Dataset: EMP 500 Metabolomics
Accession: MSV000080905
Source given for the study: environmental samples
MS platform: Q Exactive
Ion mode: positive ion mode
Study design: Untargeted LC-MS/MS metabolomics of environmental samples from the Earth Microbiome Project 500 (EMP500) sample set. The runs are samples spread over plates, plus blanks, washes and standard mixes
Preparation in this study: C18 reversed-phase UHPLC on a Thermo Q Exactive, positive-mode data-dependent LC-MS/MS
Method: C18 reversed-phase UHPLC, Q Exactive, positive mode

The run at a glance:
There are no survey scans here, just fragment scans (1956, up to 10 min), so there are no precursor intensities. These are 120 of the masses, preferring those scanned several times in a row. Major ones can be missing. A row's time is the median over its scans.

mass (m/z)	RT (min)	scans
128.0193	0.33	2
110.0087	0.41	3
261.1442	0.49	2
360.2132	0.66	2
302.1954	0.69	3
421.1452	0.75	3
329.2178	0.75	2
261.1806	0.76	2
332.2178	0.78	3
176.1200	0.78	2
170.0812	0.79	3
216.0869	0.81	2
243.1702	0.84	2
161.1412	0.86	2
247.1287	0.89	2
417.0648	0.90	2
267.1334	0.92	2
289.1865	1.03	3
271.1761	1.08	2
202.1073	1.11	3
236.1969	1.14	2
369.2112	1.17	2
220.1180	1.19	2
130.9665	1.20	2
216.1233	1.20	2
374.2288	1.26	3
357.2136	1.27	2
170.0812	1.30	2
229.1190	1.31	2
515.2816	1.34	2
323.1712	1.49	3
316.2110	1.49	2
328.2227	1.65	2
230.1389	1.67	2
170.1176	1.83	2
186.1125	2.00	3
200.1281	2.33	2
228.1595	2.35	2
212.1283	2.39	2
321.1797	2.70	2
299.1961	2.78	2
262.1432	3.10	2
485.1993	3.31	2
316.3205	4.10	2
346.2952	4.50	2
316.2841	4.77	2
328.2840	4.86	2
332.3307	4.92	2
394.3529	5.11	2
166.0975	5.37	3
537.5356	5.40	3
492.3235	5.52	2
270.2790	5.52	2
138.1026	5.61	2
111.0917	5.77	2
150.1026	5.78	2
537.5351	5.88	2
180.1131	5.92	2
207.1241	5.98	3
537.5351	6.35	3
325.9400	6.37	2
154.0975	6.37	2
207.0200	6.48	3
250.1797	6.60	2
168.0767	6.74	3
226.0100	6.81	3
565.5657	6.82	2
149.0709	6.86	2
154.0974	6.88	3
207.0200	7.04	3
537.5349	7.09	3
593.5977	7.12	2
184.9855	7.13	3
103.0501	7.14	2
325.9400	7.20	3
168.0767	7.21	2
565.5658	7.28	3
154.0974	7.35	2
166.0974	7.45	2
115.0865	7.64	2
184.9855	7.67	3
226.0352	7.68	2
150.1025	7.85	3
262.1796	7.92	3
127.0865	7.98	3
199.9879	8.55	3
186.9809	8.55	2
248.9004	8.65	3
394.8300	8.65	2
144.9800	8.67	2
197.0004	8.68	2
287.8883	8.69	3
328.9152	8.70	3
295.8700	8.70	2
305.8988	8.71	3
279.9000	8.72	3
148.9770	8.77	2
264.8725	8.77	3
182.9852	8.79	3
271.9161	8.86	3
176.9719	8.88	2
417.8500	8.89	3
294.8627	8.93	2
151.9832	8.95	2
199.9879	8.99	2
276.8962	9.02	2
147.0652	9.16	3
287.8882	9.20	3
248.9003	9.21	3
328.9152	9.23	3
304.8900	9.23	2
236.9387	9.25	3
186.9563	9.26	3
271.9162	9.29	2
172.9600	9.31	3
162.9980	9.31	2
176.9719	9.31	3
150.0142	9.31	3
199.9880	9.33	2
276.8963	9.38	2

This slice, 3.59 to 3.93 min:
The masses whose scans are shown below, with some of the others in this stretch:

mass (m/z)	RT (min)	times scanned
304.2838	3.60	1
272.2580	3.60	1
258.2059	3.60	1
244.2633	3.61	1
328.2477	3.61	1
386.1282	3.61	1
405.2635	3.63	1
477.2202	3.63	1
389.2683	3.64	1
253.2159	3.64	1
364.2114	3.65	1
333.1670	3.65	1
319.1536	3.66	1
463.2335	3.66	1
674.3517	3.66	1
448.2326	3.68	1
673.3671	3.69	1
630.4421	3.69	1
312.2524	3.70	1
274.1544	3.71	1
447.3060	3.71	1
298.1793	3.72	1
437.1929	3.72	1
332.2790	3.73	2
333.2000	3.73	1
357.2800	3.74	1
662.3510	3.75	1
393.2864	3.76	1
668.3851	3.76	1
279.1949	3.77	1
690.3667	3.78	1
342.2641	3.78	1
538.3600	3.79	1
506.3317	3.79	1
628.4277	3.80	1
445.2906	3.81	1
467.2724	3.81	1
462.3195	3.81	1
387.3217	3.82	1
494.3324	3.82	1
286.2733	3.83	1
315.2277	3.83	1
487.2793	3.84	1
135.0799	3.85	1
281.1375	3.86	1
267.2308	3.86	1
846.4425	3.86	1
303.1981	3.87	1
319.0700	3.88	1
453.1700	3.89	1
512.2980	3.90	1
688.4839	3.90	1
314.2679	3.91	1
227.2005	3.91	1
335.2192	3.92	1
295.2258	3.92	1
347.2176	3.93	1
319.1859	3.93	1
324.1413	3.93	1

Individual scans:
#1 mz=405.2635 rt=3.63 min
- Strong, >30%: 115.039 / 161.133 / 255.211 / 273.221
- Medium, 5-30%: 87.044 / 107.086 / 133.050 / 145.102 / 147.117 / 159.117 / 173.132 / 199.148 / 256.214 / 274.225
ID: Ion C24H37O5+, likely [M+H]+ of C24H36O5; structure open. (p = 0.96). Class: Steroids and steroid derivatives.
Fragment ions:
  87.044 = C4H7O2+
  107.086 = C8H11+
  115.039 = C5H7O3+
  133.050 = C5H9O4+
  145.102 = C11H13+
  147.117 = C11H15+
  159.117 = C12H15+
  161.133 = C12H17+
  173.132 = C13H17+
  199.148 = C15H19+
  255.211 = C19H27+
  273.221 = C19H29O+

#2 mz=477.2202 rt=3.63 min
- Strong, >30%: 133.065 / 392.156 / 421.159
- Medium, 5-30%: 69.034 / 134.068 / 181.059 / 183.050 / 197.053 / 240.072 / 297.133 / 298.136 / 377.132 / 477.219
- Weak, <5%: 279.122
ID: Losses from the precursor: C4H8 to 421.159. By mass alone: 69.034 C4H5O+.

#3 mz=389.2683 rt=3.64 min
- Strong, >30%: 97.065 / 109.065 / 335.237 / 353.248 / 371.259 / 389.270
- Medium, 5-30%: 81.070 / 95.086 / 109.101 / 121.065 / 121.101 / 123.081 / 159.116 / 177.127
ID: Tentatively 12beta-Hydroxy-3-oxochol-4-en-24-oic Acid, CC(CCC(=O)O)C1CCC2C3CCC4=CC(=O)CCC4(C)C3CC(O)C12C or a related isomer (C24H36O4, [M+H]+). (p = 0.51). Class: Steroids and steroid derivatives.
Ranked candidates for C24H36O4 [M+H]+:
  12beta-Hydroxy-3-oxochol-4-en-24-oic Acid, CC(CCC(=O)O)C1CCC2C3CCC4=CC(=O)CCC4(C)C3CC(O)C12C (34%)
  7alpha-hydroxy-3-oxochol-4-en-24-oate, CC(CCC(=O)O)C1CCC2C3C(O)CC4=CC(=O)CCC4(C)C3CCC12C (9%)
  CC(CCC(=O)O)C1CCC2C3CCC4=CC(=O)CCC4(C)C3(O)CCC12C (6%)
  6beta-Hydroxy-3-oxochol-4-en-24-oic Acid, CC(CCC(=O)O)C1CCC2C3CC(O)C4=CC(=O)CCC4(C)C3CCC12C (6%)
  not listed (45%)
Fragment ions:
  81.070 = C6H9+
  95.086 = C7H11+
  97.065 = C6H9O+
  109.065 = C7H9O+
  109.101 = C8H13+
  121.065 = C8H9O+
  121.101 = C9H13+
  123.081 = C8H11O+
  159.116 = C12H15+
  177.127 = C12H17O+
  335.237 = C24H31O+
  353.248 = C24H33O2+
  371.259 = C24H35O3+
  389.270 = precursor

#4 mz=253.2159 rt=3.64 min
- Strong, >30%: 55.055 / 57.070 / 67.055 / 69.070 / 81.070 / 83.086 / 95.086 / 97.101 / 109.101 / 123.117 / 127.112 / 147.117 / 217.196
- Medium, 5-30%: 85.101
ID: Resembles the [M+H]+ spectrum of FA 18:1 (m/z 283.2632); the precursor differs by -C2H6. 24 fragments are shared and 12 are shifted. Likely C16H28O2, observed as [M+H]+. The link is tentative.
Fragment ions:
  55.055 = C4H7+
  57.070 = C4H9+
  67.055 = C5H7+
  69.070 = C5H9+
  81.070 = C6H9+
  83.086 = C6H11+
  85.101 = C6H13+
  95.086 = C7H11+
  97.101 = C7H13+
  109.101 = C8H13+
  123.117 = C9H15+
  127.112 = C8H15O+
  217.196 = C16H25+

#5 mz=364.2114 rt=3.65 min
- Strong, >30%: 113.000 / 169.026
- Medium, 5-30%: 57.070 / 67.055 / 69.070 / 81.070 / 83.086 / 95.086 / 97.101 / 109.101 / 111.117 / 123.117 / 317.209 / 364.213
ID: Ion formula probably C20H30NO5+. A better scan would help confirm this. Some main peaks are unassigned, so the spectrum may be mixed.

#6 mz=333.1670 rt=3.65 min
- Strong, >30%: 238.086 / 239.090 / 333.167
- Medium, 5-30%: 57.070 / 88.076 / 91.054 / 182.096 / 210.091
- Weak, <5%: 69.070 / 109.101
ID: Ion formula probably C17H26NaO5+. A better scan would help confirm this.

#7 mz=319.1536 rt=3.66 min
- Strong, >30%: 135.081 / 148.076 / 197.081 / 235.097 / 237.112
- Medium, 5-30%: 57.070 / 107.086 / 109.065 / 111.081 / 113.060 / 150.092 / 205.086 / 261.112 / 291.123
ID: Ion C18H23O5+, likely [M+H]+ of C18H22O5; structure open. (p = 0.70).
Fragment ions:
  57.070 = C4H9+
  107.086 = C8H11+
  109.065 = C7H9O+
  111.081 = C7H11O+
  113.060 = C6H9O2+
  135.081 = C9H11O+
  197.081 = C10H13O4+
  205.086 = C12H13O3+
  235.097 = C13H15O4+
  237.112 = C13H17O4+
  261.112 = C15H17O4+
  291.123 = C16H19O5+

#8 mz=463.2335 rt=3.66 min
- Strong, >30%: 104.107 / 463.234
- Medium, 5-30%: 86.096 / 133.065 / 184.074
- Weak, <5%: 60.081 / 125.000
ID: Ranked ion formulas (unconfirmed): C26H31N4O4+, score 0.32. By mass alone: 104.107 C5H14NO+, 86.096 C5H12N+. Often a marker: 104.107 (choline); isomers are possible.

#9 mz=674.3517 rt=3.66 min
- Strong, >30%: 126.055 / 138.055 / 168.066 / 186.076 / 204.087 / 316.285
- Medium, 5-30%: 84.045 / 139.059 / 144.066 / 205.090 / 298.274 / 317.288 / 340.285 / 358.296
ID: By mass alone: 168.066 C8H10NO3+, 144.066 C6H10NO3+, 138.055 C7H8NO2+, 126.055 C6H8NO2+, 84.045 C4H6NO+. Often a marker: 84.045 (glutamate or glutamine fragment); isomers are possible.

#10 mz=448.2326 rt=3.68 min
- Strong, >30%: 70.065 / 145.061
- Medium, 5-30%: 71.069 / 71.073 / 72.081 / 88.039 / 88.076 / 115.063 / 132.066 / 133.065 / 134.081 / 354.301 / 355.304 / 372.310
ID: Ion formula C24H34NO7+; adduct and structure open. A better scan would help confirm this. (p = 0.94).
Fragment ions:
  133.065 = C9H9O+

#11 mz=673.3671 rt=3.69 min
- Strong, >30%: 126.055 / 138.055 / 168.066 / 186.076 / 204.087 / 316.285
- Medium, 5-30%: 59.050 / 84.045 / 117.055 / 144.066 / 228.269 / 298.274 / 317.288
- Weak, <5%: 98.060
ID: By mass alone: 144.066 C6H10NO3+, 138.055 C7H8NO2+, 126.055 C6H8NO2+, 117.055 C5H9O3+, 84.045 C4H6NO+, 59.050 C3H7O+. Often a marker: 84.045 (glutamate or glutamine fragment); isomers are possible.

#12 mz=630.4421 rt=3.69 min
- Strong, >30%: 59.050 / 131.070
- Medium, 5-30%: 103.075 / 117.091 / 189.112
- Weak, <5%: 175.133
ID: Ion C30H64NO12+, likely [M+NH4]+ of C30H60O12; structure open. (p = 0.96).
Ranked candidates for C30H60O12 [M+NH4]+:
  CC(O)COC(C)COC(C)COC(C)COC(C)COC(C)COC(C)COC(C)COC(C)COC(C)C(=O)O (in silico) (11%)
  CC(O)COC(C)COC(C)COC(C)COC(C)COC(C)COC(C)COC(C)COC(C)COCCC(=O)O (4%)
  not listed (85%)
Fragment ions:
  59.050 = C3H7O+
  103.075 = C5H11O2+
  117.091 = C6H13O2+
  131.070 = C6H11O3+
  189.112 = C9H17O4+

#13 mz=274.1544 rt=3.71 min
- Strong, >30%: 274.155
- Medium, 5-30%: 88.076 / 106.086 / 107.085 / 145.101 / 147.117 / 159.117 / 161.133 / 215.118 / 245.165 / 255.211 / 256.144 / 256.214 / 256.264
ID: Losses from the precursor: H2O to 256.144. By mass alone: 161.133 C12H17+, 159.117 C12H15+, 147.117 C11H15+, 145.101 C11H13+, 107.085 C8H11+, 106.086 C4H12NO2+, 88.076 C4H10NO+.

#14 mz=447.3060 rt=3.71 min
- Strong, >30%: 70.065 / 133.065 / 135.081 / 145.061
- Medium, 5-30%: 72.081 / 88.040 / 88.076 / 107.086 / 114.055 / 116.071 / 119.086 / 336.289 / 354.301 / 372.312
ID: Ranked ion formulas (unconfirmed): C22H43N2O7+, score 0.37. By mass alone: 145.061 C5H9N2O3+, 135.081 C9H11O+, 119.086 C9H11+, 116.071 C5H10NO2+, 114.055 C5H8NO2+, 107.086 C8H11+, 88.076 C4H10NO+, 88.040 C3H6NO2+, 72.081 C4H10N+, 70.065 C4H8N+. Often a marker: 70.065 (proline immonium); isomers are possible.

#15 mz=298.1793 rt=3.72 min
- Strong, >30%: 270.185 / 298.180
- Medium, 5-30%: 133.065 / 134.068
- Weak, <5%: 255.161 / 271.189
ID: Ion formula probably C19H24NO2+. A better scan would help confirm this. (p = 0.85).
Fragment ions:
  133.065 = C9H9O+
  270.185 = C18H24NO+
  298.180 = precursor

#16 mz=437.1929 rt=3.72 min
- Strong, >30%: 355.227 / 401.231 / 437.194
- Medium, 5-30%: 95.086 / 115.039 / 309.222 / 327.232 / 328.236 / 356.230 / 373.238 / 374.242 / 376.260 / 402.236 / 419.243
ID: Ion formula probably C24H30NaO6+. A better scan would help confirm this. Some main peaks are unassigned, so the spectrum may be mixed.

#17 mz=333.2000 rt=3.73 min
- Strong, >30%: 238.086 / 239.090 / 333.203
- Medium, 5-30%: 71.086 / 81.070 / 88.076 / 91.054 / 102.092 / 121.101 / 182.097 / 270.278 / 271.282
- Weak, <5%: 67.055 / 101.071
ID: By mass alone: 121.101 C9H13+, 102.092 C5H12NO+, 91.054 C7H7+, 88.076 C4H10NO+, 81.070 C6H9+, 71.086 C5H11+.

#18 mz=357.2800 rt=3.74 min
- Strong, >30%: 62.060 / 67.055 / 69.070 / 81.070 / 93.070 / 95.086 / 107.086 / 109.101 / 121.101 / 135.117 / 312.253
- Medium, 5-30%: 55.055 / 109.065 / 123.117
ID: By mass alone: 135.117 C10H15+, 123.117 C9H15+, 121.101 C9H13+, 109.101 C8H13+, 107.086 C8H11+, 95.086 C7H11+, 93.070 C7H9+, 81.070 C6H9+, 69.070 C5H9+, 67.055 C5H7+, 62.060 C2H8NO+, 55.055 C4H7+.

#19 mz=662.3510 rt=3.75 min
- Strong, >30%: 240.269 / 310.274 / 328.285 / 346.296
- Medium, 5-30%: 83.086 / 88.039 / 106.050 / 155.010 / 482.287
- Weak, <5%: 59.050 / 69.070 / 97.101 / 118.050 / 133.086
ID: Losses from the precursor: C6H12O6 to 482.287. By mass alone: 106.050 C3H8NO3+, 88.039 C3H6NO2+, 83.086 C6H11+.

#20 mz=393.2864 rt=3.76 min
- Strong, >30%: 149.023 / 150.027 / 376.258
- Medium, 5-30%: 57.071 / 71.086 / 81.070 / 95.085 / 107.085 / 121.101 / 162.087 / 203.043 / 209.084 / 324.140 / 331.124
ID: By mass alone: 121.101 C9H13+, 107.085 C8H11+, 95.085 C7H11+, 81.070 C6H9+, 71.086 C5H11+, 57.071 C4H9+.

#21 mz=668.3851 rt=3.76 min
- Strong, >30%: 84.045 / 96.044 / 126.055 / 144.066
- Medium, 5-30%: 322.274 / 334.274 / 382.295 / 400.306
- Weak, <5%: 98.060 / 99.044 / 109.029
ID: Ion formula probably C31H58NO14+. (p = 0.51).
Fragment ions:
  84.045 = C4H6NO+
  96.044 = C5H6NO+
  98.060 = C5H8NO+
  126.055 = C6H8NO2+
  144.066 = C6H10NO3+
  322.274 = C20H36NO2+
  334.274 = C21H36NO2+
  382.295 = C22H40NO4+
  400.306 = C22H42NO5+

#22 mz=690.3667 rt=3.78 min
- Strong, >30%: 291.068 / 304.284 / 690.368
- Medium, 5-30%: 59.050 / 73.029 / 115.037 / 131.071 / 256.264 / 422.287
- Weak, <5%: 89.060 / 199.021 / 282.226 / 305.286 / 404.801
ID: By mass alone: 131.071 C6H11O3+, 73.029 C3H5O2+, 59.050 C3H7O+.

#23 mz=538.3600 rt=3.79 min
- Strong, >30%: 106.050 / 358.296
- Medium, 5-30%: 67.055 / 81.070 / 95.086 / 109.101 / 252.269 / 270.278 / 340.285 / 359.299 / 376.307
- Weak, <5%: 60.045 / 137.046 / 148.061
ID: A weak lead: HexCer 20:0;O4, C26H51NO10, [M+H]+. (p = 0.62).
Fragment ions:
  60.045 = C2H6NO+
  67.055 = C5H7+
  81.070 = C6H9+
  95.086 = C7H11+
  106.050 = C3H8NO3+
  109.101 = C8H13+
  148.061 = C5H10NO4+
  252.269 = C17H34N+
  270.278 = C17H36NO+
  340.285 = C20H38NO3+
  358.296 = C20H40NO4+
  376.307 = C20H42NO5+

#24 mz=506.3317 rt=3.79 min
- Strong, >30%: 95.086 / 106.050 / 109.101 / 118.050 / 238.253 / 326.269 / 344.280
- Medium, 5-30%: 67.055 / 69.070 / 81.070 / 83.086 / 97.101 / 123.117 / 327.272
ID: Ion formula probably C25H48NO9+. (p = 0.76).
Fragment ions:
  67.055 = C5H7+
  69.070 = C5H9+
  81.070 = C6H9+
  83.086 = C6H11+
  95.086 = C7H11+
  97.101 = C7H13+
  106.050 = C3H8NO3+
  109.101 = C8H13+
  118.050 = C4H8NO3+
  123.117 = C9H15+
  238.253 = C16H32N+
  326.269 = C19H36NO3+
  344.280 = C19H38NO4+

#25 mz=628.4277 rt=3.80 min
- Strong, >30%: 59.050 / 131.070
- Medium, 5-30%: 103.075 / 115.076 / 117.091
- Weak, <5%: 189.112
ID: Ion C30H62NO12+, likely [M+NH4]+ of C30H58O12; structure open. (p = 0.98).
Fragment ions:
  59.050 = C3H7O+
  103.075 = C5H11O2+
  115.076 = C6H11O2+
  117.091 = C6H13O2+
  131.070 = C6H11O3+
  189.112 = C9H17O4+

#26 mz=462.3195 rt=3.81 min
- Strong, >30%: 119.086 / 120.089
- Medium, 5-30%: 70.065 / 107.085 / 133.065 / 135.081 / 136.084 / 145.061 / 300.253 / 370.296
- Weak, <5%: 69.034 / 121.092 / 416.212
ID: Ion formula probably C27H44NO5+. A better scan would help confirm this. (p = 0.72).
Fragment ions:
  69.034 = C4H5O+
  70.065 = C4H8N+
  107.085 = C8H11+
  119.086 = C9H11+
  133.065 = C9H9O+
  135.081 = C9H11O+
  300.253 = C17H34NO3+
  370.296 = C21H40NO4+

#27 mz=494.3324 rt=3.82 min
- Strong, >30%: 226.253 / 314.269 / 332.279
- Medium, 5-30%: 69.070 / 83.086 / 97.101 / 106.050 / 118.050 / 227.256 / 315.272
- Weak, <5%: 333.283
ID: Ion C24H48NO9+, likely [M+H]+ of C24H47NO9; structure open. (p = 0.98). Class: Fatty Acyls.
Fragment ions:
  69.070 = C5H9+
  83.086 = C6H11+
  97.101 = C7H13+
  106.050 = C3H8NO3+
  118.050 = C4H8NO3+
  226.253 = C15H32N+
  314.269 = C18H36NO3+
  332.279 = C18H38NO4+

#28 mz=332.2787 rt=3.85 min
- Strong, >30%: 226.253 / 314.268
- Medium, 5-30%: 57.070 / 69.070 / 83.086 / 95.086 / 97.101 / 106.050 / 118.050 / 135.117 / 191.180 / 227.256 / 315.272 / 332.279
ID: Ion formula probably C18H38NO4+. (p = 0.63).
Fragment ions:
  57.070 = C4H9+
  69.070 = C5H9+
  83.086 = C6H11+
  95.086 = C7H11+
  97.101 = C7H13+
  106.050 = C3H8NO3+
  118.050 = C4H8NO3+
  135.117 = C10H15+
  226.253 = C15H32N+
  314.268 = C18H36NO3+
  332.279 = precursor

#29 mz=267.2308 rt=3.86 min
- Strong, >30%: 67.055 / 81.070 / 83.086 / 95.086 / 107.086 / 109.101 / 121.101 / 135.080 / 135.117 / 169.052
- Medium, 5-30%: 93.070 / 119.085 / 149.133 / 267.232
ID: Ion formula C17H31O2+; adduct and structure open. (p = 1.00).
Fragment ions:
  67.055 = C5H7+
  81.070 = C6H9+
  83.086 = C6H11+
  93.070 = C7H9+
  95.086 = C7H11+
  107.086 = C8H11+
  109.101 = C8H13+
  119.085 = C9H11+
  121.101 = C9H13+
  135.080 = C9H11O+
  135.117 = C10H15+
  149.133 = C11H17+
  267.232 = precursor

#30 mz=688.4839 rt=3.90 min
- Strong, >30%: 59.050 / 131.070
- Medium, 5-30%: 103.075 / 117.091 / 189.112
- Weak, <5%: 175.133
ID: Ion C33H70NO13+, likely [M+NH4]+ of C33H66O13; structure open. (p = 0.96). Class: Organooxygen compounds.
Ranked candidates for C33H66O13 [M+NH4]+:
  CC(O)COC(C)COC(C)COC(C)COC(C)COC(C)COC(C)COC(C)COC(C)COC(C)COC(C)C(=O)O (in silico) (10%)
  CC(O)COC(C)COC(C)COC(C)COC(C)COC(C)COC(C)COC(C)COC(C)COC(C)COCCC(=O)O (8%)
  not listed (82%)
Fragment ions:
  59.050 = C3H7O+
  103.075 = C5H11O2+
  117.091 = C6H13O2+
  131.070 = C6H11O3+
  189.112 = C9H17O4+

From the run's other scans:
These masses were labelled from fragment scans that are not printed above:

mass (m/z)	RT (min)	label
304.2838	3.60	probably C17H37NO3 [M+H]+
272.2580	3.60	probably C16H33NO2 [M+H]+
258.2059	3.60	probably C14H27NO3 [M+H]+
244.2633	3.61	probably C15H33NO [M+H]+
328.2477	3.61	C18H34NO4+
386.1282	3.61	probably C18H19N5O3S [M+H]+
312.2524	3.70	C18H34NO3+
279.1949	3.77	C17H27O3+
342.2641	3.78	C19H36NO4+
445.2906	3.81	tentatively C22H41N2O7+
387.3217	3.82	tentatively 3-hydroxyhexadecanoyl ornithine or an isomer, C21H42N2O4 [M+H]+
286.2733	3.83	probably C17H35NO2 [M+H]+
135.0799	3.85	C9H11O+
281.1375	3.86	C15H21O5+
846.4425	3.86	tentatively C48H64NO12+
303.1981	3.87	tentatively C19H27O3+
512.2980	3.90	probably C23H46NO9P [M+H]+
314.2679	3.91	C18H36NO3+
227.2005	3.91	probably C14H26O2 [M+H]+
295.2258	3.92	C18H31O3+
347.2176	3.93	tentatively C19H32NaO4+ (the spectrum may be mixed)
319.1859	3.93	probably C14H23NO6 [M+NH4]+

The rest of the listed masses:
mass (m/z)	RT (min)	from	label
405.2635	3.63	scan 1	probably C24H36O5 [M+H]+
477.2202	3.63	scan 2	unknown
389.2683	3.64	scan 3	tentatively 12beta-Hydroxy-3-oxochol-4-en-24-oic Acid or an isomer, C24H36O4 [M+H]+
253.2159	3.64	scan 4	probably C16H28O2 [M+H]+
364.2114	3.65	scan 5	tentatively C20H30NO5+ (the spectrum may be mixed)
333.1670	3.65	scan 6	tentatively C17H26NaO5+
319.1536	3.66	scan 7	probably C18H22O5 [M+H]+
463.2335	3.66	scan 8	unknown
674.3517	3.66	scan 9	unknown
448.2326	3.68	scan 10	probably C24H34NO7+
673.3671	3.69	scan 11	unknown
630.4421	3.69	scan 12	probably C30H60O12 [M+NH4]+
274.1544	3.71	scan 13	unknown
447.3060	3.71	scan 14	unknown
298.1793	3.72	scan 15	tentatively C19H24NO2+
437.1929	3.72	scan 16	tentatively C24H30NaO6+ (the spectrum may be mixed)
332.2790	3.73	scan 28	tentatively C18H38NO4+
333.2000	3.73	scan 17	unknown
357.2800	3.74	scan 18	unknown
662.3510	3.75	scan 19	unknown
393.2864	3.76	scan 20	unknown
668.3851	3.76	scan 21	tentatively C31H58NO14+
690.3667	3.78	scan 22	unknown
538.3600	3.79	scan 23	tentatively HexCer 20:0;O4, C26H51NO10 [M+H]+
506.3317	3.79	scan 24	tentatively C25H48NO9+
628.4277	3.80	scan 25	probably C30H58O12 [M+NH4]+
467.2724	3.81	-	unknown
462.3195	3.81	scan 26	tentatively C27H44NO5+
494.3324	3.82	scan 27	probably C24H47NO9 [M+H]+
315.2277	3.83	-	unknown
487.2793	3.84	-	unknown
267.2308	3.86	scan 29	C17H31O2+
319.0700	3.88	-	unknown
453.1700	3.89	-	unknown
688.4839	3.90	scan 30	probably C33H66O13 [M+NH4]+
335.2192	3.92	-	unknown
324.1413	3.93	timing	probably [M+Na]+ of the molecule that gives 319.1859 (C14H23NO6)

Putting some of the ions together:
- At 3.93 min, 2 masses probably come from one molecule, C14H23NO6: 319.1859 [M+NH4]+ and 324.1413 [M+Na]+.